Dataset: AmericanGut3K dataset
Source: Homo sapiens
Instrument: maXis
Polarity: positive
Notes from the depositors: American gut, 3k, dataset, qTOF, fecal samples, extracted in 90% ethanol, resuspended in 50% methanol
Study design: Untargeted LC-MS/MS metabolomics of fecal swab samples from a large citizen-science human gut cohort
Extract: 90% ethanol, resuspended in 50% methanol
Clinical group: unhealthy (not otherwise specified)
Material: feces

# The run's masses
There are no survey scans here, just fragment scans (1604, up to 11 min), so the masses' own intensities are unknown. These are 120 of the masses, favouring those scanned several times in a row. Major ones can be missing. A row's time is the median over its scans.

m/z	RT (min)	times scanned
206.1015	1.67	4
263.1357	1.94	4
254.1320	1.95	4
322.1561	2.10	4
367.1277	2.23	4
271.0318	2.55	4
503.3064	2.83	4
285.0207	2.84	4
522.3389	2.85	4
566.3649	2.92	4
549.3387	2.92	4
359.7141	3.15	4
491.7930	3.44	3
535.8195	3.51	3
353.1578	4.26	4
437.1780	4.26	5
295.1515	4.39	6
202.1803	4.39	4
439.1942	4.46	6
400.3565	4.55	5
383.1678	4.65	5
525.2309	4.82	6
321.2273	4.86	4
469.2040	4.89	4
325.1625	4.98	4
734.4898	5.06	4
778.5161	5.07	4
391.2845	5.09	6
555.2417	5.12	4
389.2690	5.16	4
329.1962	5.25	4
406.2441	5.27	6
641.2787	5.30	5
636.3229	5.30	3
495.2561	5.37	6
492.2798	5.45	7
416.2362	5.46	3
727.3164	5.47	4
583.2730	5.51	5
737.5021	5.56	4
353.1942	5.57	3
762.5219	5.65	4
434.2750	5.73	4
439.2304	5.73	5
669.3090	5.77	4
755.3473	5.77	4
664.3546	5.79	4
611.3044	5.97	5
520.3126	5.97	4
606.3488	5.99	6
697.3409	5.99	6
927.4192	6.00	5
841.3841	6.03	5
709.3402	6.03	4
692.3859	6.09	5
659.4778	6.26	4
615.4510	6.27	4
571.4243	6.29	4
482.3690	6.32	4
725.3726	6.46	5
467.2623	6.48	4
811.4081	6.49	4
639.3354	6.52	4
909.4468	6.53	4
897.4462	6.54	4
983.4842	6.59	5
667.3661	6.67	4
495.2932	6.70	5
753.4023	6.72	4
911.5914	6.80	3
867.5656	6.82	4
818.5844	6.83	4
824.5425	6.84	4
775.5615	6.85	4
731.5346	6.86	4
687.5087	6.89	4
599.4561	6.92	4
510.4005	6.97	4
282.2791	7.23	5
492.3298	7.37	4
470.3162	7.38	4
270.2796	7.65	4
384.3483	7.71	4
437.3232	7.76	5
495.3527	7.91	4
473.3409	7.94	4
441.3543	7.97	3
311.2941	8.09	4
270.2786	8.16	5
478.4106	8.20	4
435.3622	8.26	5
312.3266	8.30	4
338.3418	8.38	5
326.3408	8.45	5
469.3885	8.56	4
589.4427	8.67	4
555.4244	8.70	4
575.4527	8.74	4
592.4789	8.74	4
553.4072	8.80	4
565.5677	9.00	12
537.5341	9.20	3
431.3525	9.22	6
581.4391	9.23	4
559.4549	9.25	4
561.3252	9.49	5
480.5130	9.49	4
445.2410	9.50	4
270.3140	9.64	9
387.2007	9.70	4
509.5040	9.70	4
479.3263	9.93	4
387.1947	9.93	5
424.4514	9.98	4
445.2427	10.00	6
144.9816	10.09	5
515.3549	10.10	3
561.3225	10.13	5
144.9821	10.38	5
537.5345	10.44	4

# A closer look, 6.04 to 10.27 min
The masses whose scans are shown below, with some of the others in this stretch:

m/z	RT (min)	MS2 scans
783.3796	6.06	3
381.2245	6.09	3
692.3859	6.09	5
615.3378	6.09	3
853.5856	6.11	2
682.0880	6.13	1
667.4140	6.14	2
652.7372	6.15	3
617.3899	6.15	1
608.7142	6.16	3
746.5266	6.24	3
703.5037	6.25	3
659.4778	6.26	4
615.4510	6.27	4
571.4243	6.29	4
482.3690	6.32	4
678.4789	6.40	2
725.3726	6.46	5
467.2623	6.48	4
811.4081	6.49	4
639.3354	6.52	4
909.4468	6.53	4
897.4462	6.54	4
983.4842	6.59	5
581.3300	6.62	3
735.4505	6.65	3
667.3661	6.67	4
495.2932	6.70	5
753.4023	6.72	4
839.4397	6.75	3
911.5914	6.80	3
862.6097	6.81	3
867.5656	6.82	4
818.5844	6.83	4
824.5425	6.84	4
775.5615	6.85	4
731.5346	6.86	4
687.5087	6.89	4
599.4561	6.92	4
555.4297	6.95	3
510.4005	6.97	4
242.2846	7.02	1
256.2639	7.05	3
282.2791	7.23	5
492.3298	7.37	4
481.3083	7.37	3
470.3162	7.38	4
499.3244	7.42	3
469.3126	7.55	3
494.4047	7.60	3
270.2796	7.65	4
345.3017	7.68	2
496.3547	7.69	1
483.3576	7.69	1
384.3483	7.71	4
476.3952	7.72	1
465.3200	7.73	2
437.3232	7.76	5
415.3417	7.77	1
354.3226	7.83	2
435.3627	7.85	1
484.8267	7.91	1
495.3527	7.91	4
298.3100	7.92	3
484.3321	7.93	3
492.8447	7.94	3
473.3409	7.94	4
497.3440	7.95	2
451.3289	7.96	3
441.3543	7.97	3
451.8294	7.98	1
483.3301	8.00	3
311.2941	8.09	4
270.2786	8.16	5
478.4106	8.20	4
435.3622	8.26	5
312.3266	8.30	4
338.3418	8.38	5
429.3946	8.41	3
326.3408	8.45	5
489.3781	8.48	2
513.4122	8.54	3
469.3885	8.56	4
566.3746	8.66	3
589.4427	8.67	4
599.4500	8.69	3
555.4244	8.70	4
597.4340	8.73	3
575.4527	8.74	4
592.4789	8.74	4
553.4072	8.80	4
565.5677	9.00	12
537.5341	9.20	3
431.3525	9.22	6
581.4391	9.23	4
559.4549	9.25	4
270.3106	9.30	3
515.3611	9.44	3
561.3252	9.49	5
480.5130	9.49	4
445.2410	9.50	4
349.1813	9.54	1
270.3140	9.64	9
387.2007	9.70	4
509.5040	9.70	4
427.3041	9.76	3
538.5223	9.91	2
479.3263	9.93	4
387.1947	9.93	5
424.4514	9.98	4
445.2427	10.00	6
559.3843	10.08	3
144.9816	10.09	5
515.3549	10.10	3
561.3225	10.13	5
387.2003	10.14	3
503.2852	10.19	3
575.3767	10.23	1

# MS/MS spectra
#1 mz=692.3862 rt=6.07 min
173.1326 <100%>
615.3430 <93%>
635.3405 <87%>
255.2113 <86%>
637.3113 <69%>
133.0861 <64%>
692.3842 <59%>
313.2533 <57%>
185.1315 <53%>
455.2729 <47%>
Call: Tentative composition C33H58NO14+. This scan alone may not settle the call. Confidence 0.81.

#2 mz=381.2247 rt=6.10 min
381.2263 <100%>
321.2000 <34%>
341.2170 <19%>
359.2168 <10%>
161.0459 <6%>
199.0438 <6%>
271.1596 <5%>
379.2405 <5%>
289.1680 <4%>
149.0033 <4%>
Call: Tentative composition C19H34NaO6+.

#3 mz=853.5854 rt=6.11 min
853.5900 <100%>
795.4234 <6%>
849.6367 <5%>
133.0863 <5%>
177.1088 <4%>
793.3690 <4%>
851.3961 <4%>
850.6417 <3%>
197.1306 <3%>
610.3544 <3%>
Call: Tentative composition C42H86NaO15+. Another ion of the same compound would help confirm this.

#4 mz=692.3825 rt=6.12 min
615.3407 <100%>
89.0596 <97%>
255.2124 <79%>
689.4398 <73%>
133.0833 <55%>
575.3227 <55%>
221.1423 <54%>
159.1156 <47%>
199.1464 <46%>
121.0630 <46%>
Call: Tentative composition C33H58NO14+. This scan alone may not settle the call.

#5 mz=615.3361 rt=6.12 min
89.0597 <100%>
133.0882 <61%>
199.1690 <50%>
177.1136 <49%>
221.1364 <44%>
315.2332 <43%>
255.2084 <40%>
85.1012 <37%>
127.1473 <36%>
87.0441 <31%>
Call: Tentative composition C31H51O12+. This scan alone may not settle the call.

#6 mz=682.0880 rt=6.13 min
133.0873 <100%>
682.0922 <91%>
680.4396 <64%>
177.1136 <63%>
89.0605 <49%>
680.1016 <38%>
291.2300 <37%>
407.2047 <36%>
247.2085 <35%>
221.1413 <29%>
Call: By mass alone: 89.0605 C4H9O2+. No formula scored well. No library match.

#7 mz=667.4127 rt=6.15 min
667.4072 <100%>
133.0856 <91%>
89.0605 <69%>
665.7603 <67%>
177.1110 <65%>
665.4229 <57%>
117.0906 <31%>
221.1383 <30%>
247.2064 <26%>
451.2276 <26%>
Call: By mass alone: 89.0605 C4H9O2+. No formula scored well. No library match.

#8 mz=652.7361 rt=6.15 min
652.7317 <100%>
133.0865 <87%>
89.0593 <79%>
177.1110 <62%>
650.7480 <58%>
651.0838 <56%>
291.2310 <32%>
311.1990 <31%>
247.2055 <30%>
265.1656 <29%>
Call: By mass alone: 89.0593 C4H9O2+. No formula scored well. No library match.

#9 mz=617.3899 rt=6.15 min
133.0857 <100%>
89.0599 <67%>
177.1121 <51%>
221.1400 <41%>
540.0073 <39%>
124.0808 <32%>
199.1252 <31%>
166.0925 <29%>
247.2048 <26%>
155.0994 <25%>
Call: By mass alone: 89.0599 C4H9O2+. No formula scored well. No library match.

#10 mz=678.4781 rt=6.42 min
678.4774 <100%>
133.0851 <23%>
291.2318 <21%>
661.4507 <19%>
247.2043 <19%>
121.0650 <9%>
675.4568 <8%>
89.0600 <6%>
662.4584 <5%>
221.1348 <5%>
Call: Peaks explained: 661.4507 C35H65O11+, 291.2318 C19H31O2+, 247.2043 C17H27O+, 121.0650 C8H9O+, 89.0600 C4H9O2+. The ion is C35H68NO11+. Confidence 0.99.

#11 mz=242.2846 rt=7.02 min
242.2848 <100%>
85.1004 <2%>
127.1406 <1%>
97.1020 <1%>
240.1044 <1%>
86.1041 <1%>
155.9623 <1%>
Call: Assigned product ions: 97.1020 C7H13+, 85.1004 C6H13+. The ion is C16H36N+. Confidence 1.00. Class: Organonitrogen compounds.

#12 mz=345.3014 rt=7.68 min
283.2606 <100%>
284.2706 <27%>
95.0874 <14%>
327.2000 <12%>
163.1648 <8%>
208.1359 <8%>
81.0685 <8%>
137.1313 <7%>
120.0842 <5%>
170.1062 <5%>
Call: The ion is C20H41O4+. This scan alone may not settle the call.

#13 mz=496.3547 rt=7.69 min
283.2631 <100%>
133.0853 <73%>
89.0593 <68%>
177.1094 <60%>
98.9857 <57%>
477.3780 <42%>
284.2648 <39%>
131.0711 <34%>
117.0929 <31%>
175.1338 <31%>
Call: By mass alone: 89.0593 C4H9O2+. No formula scored well. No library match.

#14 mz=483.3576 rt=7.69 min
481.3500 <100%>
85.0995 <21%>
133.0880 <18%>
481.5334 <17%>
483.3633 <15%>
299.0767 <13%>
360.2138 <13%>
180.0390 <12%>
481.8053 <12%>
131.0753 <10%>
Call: No formula scored well. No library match.

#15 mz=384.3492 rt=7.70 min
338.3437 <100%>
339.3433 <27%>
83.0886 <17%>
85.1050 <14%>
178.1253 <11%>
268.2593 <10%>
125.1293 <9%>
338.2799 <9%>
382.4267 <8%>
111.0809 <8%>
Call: Neutral losses: CH2O2 to 338.3437. The ion is C23H46NO3+. This scan alone may not settle the call.

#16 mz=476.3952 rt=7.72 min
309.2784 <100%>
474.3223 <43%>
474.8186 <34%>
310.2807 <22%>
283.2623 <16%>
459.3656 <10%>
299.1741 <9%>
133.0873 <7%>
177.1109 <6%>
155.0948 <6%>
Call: Fragment formulas: 459.3656 C26H51O6+, 283.2623 C18H35O2+. C26H54NO6+; most likely C26H50O6 as [M+NH4]+. No structure assigned. Some main peaks are unassigned, so the spectrum may be mixed.

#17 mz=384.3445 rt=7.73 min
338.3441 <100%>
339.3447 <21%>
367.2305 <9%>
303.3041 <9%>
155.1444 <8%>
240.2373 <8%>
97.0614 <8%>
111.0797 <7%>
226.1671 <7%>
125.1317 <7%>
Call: The ion is C23H46NO3+. This scan alone may not settle the call.

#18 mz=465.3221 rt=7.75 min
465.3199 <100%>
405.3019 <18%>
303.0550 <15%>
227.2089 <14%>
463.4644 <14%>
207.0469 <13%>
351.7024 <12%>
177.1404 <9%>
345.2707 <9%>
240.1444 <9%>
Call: Neutral losses: C2H4O2 to 405.3019. Tentative composition C27H45O6+. This scan alone may not settle the call.

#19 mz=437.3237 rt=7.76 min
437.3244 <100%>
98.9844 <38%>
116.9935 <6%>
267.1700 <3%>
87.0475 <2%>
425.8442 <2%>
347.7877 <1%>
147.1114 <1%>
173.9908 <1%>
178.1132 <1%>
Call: Tentative composition C24H46NaO5+. Another ion of the same compound would help confirm this. Confidence 0.63.

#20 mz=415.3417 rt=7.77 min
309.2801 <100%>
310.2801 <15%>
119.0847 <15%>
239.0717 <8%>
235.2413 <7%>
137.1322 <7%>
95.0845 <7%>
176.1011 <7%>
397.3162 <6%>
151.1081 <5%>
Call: Tentatively 2-[2-(2-hydroxyethoxy)ethoxy]ethyl (Z)-octadec-9-enoate, CCCCCCCCC=CCCCCCCCC(=O)OCCOCCOCCO or a related isomer (C24H46O5, [M+H]+). Confidence 0.55. Class: Fatty Acyls. This scan alone may not settle the call.

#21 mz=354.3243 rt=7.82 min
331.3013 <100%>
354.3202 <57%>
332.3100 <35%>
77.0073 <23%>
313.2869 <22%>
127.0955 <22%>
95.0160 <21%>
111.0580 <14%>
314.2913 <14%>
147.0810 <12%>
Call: No formula scored well. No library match.

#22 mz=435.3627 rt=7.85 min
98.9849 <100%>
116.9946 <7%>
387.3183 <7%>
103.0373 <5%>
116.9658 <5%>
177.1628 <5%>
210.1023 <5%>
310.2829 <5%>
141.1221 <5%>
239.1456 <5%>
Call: Assigned ions: 177.1628 C13H21+, 98.9849 H4O4P+. Tentatively Tris(2-ethylhexyl)phosphate, CCCCC(CC)COP(=O)(OCC(CC)CCCC)OCC(CC)CCCC (C24H51O4P, [M+H]+). Confidence 0.63. Class: Organic phosphoric acids and derivatives.
Structure candidates for C24H51O4P [M+H]+, most likely first: Tris(2-ethylhexyl)phosphate, CCCCC(CC)COP(=O)(OCC(CC)CCCC)OCC(CC)CCCC, p=0.63; dodecyl dihexyl phosphate, CCCCCCCCCCCCOP(=O)(OCCCCCC)OCCCCCC, p=0.05; not listed, p=0.32

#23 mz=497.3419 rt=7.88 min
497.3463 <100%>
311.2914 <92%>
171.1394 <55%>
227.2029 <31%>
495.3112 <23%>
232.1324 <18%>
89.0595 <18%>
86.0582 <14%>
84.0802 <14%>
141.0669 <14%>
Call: By mass alone: 89.0595 C4H9O2+, 84.0802 C5H10N+. No formula scored well. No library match.

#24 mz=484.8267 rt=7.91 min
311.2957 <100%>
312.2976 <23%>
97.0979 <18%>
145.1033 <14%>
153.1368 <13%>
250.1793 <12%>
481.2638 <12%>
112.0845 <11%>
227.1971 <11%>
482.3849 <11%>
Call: No formula scored well. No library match.

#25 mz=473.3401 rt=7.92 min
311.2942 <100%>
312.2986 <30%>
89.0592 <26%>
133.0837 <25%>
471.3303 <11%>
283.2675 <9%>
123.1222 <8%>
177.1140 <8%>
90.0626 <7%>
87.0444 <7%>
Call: By mass alone: 89.0592 C4H9O2+, 87.0444 C4H7O2+. No formula scored well. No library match.

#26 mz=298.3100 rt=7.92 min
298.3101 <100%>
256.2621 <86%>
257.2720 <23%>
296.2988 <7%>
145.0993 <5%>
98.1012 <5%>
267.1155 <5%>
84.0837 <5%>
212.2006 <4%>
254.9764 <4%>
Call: Neutral losses: C3H6 to 256.2621. The ion is C19H40NO+. This scan alone may not settle the call. Confidence 0.97.
Structure candidates for C19H39NO [M+H]+, most likely first: Palmitoylisopropylamide, CCCCCCCCCCCCCCCC(=O)NC(C)C, p=0.08; Hexadecanoic acid propylamide, CCCCCCCCCCCCCCCC(=O)NCCC, p=0.04; not listed, p=0.88

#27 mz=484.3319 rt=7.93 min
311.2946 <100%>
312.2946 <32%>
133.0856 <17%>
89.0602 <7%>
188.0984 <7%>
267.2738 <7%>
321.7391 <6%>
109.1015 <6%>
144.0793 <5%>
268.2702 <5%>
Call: By mass alone: 109.1015 C8H13+, 89.0602 C4H9O2+. No formula scored well. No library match.

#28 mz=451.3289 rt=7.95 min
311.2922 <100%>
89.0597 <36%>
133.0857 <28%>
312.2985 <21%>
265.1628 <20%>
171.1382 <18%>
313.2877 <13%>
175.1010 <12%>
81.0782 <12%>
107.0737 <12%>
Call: By mass alone: 171.1382 C10H19O2+, 89.0597 C4H9O2+. No formula scored well. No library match.

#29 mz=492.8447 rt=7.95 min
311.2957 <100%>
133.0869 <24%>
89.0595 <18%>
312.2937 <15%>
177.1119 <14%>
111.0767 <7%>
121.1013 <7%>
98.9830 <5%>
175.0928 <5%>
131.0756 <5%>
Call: By mass alone: 121.1013 C9H13+, 89.0595 C4H9O2+. No formula scored well. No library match.

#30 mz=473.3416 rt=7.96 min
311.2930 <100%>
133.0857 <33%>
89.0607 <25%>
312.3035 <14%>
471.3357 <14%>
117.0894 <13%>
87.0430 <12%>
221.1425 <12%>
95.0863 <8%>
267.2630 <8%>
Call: By mass alone: 95.0863 C7H11+, 87.0430 C4H7O2+. No formula scored well. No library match.

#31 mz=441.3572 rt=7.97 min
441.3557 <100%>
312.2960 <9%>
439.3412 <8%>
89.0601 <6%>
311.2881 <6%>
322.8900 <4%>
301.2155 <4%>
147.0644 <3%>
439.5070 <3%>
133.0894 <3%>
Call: Tentative composition C26H49O5+. This scan alone may not settle the call.

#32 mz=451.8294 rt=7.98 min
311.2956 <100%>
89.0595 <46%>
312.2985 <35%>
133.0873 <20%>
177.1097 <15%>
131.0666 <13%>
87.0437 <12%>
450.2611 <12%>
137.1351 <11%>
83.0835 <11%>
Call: By mass alone: 89.0595 C4H9O2+, 87.0437 C4H7O2+. No formula scored well. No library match.

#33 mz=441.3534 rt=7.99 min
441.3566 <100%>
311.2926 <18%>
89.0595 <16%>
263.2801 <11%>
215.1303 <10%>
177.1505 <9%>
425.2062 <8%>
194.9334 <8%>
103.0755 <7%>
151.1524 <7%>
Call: Tentative composition C24H50NaO5+. Another ion of the same compound would help confirm this.

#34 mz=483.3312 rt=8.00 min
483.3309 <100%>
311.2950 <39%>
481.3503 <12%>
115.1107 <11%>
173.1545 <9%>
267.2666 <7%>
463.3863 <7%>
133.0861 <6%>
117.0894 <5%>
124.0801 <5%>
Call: Tentative composition C25H48NaO7+. Another ion of the same compound would help confirm this.

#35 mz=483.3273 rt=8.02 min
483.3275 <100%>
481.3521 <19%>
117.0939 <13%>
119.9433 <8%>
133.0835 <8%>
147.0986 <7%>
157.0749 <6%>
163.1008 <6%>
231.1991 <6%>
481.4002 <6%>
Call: Tentative composition C25H48NaO7+. Another ion of the same compound would help confirm this.

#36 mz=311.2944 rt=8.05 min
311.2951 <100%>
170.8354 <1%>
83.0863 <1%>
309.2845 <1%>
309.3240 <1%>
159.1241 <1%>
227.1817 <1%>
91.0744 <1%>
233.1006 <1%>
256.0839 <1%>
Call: Peaks explained: 91.0744 C4H11O2+, 83.0863 C6H11+. Tentative composition C20H39O2+.

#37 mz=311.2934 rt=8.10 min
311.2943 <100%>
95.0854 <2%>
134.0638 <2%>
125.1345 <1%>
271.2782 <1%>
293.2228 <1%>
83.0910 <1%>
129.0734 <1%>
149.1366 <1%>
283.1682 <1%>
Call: Tentative composition C20H39O2+.

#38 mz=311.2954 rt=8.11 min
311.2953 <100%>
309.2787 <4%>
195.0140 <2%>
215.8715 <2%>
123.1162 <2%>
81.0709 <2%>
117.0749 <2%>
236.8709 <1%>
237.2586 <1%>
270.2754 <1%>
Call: Tentative composition C20H39O2+. This scan alone may not settle the call.

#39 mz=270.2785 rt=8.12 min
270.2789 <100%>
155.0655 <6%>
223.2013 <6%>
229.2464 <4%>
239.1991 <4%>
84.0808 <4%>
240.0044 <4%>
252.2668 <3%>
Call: Neutral losses: H2O to 252.2668. Peaks explained: 252.2668 C17H34N+, 84.0808 C5H10N+. Tentative composition C17H36NO+.

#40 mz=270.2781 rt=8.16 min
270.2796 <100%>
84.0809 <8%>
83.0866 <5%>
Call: Tentative composition C17H36NO+. Confidence 0.76.

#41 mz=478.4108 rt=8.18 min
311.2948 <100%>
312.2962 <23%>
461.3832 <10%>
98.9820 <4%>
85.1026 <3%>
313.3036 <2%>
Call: The ion is C26H56NO6+. Some main peaks are unassigned, so the spectrum may be mixed.

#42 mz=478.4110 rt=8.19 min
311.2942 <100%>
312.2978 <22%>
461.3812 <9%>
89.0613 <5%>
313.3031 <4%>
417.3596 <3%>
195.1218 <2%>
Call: The ion is C26H56NO6+. Some main peaks are unassigned, so the spectrum may be mixed.

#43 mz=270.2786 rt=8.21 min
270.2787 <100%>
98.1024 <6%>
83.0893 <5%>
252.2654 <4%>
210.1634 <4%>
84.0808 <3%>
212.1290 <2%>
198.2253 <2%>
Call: Tentative composition C17H36NO+.

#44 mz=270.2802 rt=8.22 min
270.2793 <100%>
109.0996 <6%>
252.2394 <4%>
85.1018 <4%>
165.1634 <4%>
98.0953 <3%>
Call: Peaks explained: 98.0953 C6H12N+, 85.1018 C6H13+. Tentative composition C17H36NO+.

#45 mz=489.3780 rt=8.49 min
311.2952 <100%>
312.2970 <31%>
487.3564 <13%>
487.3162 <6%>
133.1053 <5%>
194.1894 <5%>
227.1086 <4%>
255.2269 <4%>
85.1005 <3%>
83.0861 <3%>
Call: C27H53O7+; most likely C27H52O7 as [M+H]+. No structure assigned. Confidence 0.94.
Structure candidates for C27H52O7 [M+H]+, most likely first: CCCCCCCCCCCCCCCCCC(=O)OCCOCCOCCOCCC(=O)O, p=0.23; CCCCCCCCCCCCCCCCCC(=O)OCCOCCOCCOCC(=O)OC, p=0.04; not listed, p=0.73

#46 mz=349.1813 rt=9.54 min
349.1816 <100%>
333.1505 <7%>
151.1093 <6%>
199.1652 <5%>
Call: Tentative composition C21H22FN4+. Confidence 0.60.

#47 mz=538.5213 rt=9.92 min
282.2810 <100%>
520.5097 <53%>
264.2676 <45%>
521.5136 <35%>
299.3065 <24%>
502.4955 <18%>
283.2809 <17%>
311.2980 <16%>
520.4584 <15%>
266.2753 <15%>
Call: Fragments: 520.5097 C34H66NO2+, 502.4955 C34H64NO+, 264.2676 C18H34N+. [M+H]+ of Cer 18:1;O2/16:0, C34H67NO3 (rule-based lipid annotation). Double-bond positions are not determined.

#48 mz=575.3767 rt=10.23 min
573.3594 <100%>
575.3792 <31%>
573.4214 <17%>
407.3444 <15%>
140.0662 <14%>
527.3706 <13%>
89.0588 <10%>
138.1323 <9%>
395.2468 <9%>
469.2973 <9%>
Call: Neutral losses: CH4S to 527.3706. By mass alone: 89.0588 C4H9O2+. No formula scored well. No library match.

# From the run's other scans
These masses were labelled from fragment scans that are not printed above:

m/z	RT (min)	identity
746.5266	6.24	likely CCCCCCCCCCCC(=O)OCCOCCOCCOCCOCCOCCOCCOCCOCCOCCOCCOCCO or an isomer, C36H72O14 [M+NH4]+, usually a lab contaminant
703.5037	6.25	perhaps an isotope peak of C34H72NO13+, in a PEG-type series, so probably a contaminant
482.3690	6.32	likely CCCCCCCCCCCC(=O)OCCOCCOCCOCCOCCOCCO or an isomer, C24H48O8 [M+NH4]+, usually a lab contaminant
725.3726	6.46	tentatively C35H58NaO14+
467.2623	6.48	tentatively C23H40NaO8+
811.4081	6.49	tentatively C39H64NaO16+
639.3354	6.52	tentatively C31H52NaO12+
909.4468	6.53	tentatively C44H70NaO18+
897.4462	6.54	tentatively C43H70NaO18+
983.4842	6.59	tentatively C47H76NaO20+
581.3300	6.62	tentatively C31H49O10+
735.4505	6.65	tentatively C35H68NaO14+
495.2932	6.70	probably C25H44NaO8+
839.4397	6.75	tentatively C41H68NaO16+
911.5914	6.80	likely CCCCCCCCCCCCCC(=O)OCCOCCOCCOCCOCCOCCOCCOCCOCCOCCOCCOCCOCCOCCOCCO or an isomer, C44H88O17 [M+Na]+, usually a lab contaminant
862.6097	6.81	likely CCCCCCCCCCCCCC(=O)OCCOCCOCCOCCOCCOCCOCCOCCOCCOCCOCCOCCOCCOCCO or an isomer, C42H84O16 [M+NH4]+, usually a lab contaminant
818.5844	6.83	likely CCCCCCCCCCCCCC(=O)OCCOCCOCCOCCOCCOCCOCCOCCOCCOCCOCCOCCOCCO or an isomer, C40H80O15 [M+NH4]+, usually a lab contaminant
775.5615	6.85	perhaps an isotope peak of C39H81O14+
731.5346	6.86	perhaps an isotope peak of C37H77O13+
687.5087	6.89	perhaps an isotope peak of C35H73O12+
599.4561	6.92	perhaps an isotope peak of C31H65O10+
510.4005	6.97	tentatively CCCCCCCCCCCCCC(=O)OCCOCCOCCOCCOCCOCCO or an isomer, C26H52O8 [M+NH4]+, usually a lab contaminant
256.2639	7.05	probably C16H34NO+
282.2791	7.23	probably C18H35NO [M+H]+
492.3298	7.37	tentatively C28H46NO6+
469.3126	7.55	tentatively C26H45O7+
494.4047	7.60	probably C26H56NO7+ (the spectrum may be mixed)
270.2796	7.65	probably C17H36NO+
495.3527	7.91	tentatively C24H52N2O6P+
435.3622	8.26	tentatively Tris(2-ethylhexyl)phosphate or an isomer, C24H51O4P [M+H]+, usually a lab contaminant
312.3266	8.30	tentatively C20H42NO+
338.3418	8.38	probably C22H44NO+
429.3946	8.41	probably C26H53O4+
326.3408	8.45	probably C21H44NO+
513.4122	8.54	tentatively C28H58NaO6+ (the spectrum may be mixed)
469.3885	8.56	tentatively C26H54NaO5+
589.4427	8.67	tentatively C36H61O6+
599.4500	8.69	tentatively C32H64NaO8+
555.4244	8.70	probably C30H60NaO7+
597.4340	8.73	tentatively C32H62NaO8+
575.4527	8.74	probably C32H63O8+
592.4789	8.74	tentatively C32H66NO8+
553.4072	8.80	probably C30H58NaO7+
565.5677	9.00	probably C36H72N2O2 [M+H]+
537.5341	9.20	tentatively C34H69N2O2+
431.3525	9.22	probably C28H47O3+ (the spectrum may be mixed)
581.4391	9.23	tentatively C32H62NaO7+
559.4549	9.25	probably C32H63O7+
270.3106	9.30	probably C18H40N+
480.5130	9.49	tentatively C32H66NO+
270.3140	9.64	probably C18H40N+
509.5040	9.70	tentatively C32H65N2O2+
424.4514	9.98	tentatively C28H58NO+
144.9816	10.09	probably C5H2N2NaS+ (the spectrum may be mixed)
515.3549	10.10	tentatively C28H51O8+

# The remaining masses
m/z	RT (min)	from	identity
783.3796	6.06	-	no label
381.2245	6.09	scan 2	tentatively C19H34NaO6+
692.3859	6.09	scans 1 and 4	tentatively C33H58NO14+
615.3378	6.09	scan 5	tentatively C31H51O12+
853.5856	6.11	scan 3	tentatively C42H86NaO15+
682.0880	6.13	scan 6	no label
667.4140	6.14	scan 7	no label
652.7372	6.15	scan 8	no label
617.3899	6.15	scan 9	no label
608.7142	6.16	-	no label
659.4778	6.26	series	likely an ethoxylated polymer, in a series with steps of C2H4O
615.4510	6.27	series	likely an ethoxylated polymer, in a series with steps of C2H4O
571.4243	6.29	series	likely an ethoxylated polymer, in a series with steps of C2H4O
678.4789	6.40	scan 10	C35H68NO11+, in a PEG-type series, so probably a contaminant
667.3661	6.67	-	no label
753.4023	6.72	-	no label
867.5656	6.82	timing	probably [M+Na]+ of the molecule that gives 862.6097 (C42H84O16), usually a lab contaminant
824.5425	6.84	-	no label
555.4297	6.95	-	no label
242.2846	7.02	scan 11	C16H36N+
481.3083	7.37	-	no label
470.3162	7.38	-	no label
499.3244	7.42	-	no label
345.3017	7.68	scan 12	probably C20H41O4+
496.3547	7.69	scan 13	no label
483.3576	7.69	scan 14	no label
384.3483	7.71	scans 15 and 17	probably C23H46NO3+
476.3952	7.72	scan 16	probably C26H50O6 [M+NH4]+ (the spectrum may be mixed)
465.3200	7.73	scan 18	tentatively C27H45O6+
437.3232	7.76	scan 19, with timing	probably [M+Na]+ of the molecule that gives 415.3417 (C24H46O5), usually a lab contaminant
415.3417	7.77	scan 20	tentatively 2-[2-(2-hydroxyethoxy)ethoxy]ethyl (Z)-octadec-9-enoate or an isomer, C24H46O5 [M+H]+, usually a lab contaminant
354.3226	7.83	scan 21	no label
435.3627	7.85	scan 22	tentatively Tris(2-ethylhexyl)phosphate, C24H51O4P [M+H]+, usually a lab contaminant
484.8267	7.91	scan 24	no label
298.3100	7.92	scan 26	probably C19H40NO+
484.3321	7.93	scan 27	no label
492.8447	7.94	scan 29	no label
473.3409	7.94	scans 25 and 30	no label
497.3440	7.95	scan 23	no label
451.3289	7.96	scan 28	no label
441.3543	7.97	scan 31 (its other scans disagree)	tentatively C26H49O5+
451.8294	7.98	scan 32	no label
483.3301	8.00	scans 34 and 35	tentatively C25H48NaO7+
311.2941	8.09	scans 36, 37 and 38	tentatively C20H39O2+
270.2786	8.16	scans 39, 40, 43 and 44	tentatively C17H36NO+
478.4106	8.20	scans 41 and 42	probably C26H56NO6+ (the spectrum may be mixed)
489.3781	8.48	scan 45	probably C27H52O7 [M+H]+
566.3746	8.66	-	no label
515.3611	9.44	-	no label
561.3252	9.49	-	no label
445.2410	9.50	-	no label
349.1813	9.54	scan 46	tentatively C21H22FN4+
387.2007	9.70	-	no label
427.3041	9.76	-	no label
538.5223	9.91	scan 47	Cer 18:1;O2/16:0, C34H67NO3 [M+H]+
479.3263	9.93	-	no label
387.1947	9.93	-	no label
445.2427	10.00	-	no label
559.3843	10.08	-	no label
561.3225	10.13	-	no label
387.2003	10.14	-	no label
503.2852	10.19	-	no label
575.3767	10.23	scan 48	no label

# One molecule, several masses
- At 6.81 min, 2 masses probably come from one molecule, likely CCCCCCCCCCCCCC(=O)OCCOCCOCCOCCOCCOCCOCCOCCOCCOCCOCCOCCOCCOCCO or an isomer (C42H84O16), usually a lab contaminant: 862.6097 [M+NH4]+ and 867.5656 [M+Na]+.
- At 7.77 min, 2 masses probably come from one molecule, tentatively 2-[2-(2-hydroxyethoxy)ethoxy]ethyl (Z)-octadec-9-enoate or an isomer (C24H46O5), usually a lab contaminant: 415.3417 [M+H]+ and 437.3232 [M+Na]+.